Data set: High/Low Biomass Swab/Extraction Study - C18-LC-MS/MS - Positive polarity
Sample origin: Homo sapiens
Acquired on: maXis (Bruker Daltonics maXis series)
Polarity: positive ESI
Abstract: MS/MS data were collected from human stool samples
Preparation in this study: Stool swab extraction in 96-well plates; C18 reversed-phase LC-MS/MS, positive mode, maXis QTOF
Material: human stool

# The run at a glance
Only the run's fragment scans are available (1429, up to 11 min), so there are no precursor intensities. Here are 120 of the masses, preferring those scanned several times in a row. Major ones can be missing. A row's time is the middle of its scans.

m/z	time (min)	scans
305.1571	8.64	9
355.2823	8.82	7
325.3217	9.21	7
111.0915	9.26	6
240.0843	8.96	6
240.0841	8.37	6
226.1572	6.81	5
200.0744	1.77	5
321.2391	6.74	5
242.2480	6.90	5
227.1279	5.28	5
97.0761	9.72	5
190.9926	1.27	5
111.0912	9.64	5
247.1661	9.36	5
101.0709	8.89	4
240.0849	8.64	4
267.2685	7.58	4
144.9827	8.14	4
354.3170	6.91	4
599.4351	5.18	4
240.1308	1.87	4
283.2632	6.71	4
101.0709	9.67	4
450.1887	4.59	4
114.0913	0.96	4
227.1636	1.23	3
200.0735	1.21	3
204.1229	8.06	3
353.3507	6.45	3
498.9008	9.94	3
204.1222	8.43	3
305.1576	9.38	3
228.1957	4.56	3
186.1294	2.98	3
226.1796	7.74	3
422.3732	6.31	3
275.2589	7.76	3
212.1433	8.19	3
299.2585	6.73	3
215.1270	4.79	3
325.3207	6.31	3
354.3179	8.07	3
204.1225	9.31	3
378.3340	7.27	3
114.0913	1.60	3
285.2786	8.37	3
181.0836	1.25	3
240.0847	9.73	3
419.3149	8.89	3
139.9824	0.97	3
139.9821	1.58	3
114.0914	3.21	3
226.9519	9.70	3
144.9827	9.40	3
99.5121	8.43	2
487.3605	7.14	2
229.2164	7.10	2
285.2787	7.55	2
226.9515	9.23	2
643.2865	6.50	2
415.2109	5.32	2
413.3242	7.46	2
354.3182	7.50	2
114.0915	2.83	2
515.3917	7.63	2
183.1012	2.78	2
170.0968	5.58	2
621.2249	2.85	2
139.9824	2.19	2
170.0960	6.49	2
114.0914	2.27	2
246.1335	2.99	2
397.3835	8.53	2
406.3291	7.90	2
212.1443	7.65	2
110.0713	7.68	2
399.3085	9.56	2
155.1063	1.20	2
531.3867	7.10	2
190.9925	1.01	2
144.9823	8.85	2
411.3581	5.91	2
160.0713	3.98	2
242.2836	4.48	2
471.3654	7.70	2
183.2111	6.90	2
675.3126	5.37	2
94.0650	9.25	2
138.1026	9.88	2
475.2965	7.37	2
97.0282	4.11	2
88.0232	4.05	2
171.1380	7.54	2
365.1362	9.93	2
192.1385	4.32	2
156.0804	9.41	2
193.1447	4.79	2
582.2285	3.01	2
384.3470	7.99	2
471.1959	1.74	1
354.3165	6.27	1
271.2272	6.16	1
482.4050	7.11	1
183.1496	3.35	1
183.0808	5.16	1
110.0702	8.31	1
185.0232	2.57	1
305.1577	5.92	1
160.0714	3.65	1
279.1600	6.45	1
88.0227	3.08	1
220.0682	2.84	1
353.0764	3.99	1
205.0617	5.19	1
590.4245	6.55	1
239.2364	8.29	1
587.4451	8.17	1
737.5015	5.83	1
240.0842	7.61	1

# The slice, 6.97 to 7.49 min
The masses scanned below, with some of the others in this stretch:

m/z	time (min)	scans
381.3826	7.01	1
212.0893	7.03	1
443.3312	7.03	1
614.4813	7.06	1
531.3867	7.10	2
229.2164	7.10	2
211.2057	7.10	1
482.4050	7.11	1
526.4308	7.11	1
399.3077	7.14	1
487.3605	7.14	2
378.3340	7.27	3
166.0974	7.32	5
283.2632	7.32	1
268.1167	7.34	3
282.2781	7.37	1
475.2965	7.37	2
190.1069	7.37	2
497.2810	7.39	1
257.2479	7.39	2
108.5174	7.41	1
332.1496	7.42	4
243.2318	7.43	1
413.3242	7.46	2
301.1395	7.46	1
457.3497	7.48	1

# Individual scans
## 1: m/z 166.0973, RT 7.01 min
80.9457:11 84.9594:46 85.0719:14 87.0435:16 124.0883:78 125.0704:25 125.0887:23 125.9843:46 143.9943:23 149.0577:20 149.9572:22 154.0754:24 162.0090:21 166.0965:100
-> Ion formula probably C8H12N3O+. This scan alone may not settle the call.

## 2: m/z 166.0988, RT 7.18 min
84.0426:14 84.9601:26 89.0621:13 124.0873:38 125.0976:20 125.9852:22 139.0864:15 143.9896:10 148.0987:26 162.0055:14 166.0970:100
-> Mass differences fit C2H2O to 124.0873. Ion formula probably C8H12N3O+. This scan alone may not settle the call.

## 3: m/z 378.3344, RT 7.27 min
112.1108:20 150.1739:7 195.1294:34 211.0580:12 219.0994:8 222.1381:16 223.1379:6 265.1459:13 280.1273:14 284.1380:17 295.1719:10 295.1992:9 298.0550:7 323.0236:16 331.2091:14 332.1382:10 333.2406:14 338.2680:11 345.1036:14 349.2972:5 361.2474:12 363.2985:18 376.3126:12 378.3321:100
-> Ion formula probably C22H45NNaO2+. This ion alone may not settle the call. Some main peaks are unassigned, so the spectrum may be mixed.

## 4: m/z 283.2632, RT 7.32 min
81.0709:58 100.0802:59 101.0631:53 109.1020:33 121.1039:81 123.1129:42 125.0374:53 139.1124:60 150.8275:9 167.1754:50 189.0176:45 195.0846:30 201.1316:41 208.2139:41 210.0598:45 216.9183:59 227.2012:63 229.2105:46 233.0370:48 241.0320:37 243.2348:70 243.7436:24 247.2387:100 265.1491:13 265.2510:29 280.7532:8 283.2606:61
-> Mass differences fit H2O to 265.2510, C4H8 to 227.2012. Ion formula probably C18H35O2+.

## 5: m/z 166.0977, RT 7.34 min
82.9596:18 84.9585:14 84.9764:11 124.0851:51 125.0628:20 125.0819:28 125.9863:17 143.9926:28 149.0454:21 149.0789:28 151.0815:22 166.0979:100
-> Ion formula probably C8H12N3O+. This scan alone may not settle the call. Some main peaks are unassigned, so the spectrum may be mixed.

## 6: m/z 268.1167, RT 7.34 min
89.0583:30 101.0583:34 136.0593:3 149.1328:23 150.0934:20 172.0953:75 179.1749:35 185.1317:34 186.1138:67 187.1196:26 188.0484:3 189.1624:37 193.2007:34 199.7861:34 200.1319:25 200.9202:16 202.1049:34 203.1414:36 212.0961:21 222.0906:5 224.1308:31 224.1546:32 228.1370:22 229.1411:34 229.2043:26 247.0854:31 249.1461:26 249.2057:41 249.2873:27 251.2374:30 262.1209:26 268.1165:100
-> Low-mass fragments fit 89.0583 C4H9O2+. Possible markers: 89.0583 (polyethylene glycol unit). No formula scored well. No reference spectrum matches.

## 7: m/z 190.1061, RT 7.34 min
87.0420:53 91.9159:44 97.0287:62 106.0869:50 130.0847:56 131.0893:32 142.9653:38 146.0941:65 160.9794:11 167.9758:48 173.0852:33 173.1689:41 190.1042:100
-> Mass differences fit C2H4O2 to 130.0847. Low-mass fragments fit 106.0869 C4H12NO2+. No formula scored well. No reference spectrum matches.

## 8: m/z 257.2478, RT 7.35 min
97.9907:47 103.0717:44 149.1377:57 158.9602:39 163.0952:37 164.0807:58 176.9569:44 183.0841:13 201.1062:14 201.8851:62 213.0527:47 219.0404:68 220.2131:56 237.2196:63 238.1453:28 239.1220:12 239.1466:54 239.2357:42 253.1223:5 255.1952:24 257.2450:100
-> Mass differences fit H2O to 239.2357. Ion formula probably C16H33O2+. This scan alone may not settle the call.

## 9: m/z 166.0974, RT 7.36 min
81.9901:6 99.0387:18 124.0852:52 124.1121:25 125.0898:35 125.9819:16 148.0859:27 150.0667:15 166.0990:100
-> Mass differences fit H2O to 148.0859. Ion formula probably C8H12N3O+. This scan alone may not settle the call.

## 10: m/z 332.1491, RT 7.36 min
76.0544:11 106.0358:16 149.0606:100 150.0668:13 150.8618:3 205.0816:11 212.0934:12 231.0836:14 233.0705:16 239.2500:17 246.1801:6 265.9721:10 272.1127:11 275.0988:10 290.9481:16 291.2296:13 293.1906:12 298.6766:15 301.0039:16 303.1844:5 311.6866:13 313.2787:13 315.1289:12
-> Ion formula probably C18H22NO5+. This scan alone may not settle the call.

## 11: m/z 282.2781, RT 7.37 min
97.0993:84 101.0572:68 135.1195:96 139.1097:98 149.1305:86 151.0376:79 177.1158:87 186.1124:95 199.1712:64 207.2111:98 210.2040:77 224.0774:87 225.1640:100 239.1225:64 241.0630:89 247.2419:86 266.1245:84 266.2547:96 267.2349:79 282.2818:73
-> Mass differences fit H2O + NH3 to 247.2419. Ion formula probably C18H36NO+. This scan alone may not settle the call. Some main peaks are unassigned, so the spectrum may be mixed.

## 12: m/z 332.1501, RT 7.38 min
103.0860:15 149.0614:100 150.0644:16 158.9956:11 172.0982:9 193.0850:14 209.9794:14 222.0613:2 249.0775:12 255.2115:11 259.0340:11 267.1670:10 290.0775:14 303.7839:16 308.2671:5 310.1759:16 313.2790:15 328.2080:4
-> Ion formula probably C18H22NO5+. This scan alone may not settle the call.

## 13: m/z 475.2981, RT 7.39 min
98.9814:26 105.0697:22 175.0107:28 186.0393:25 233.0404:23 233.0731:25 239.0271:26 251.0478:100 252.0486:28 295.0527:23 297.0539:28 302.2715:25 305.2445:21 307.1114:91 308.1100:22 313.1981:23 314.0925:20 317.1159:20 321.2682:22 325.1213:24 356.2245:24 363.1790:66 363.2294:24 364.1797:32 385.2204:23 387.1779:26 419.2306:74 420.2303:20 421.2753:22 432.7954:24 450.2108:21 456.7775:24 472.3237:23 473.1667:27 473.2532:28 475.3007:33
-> Ion formula probably C28H44O4P+. Some main peaks are unassigned, so the spectrum may be mixed.

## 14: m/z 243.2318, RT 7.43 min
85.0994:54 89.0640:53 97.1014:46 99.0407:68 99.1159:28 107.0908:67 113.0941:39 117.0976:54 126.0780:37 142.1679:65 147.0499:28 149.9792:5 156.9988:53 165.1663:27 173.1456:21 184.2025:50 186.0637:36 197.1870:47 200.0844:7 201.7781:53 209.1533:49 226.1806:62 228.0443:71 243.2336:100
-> Ion formula probably C15H31O2+. This scan alone may not settle the call. Some main peaks are unassigned, so the spectrum may be mixed.

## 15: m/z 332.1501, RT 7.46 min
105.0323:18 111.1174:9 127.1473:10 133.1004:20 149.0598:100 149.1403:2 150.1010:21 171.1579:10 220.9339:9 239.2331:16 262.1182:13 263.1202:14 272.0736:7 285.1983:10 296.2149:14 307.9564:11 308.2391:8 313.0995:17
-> Ion formula probably C18H22NO5+. (p = 0.68)

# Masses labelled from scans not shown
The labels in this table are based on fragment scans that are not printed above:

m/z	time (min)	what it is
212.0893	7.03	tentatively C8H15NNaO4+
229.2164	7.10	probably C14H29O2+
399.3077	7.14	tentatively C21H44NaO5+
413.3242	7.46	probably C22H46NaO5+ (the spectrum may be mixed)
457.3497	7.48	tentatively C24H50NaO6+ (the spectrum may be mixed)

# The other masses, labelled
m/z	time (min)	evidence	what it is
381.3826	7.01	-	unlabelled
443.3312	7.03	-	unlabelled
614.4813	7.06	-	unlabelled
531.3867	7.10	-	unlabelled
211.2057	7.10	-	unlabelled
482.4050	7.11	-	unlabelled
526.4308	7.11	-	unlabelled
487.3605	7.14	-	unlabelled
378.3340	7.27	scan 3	tentatively C22H45NNaO2+ (the spectrum may be mixed)
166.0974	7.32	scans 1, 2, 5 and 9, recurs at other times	tentatively C8H12N3O+ (perhaps background, or a peak's tail)
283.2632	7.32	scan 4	tentatively C18H35O2+
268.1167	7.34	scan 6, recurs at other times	unlabelled (perhaps background, or a peak's tail)
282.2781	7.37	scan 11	tentatively C18H36NO+ (the spectrum may be mixed)
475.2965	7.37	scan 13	tentatively C28H44O4P+ (the spectrum may be mixed)
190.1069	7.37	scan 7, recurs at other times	unlabelled (perhaps background, or a peak's tail)
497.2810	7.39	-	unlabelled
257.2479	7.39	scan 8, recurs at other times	tentatively C16H33O2+ (perhaps background, or a peak's tail)
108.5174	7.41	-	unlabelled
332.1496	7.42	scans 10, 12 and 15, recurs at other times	tentatively C18H22NO5+ (perhaps background, or a peak's tail)
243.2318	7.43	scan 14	tentatively C15H31O2+ (the spectrum may be mixed)
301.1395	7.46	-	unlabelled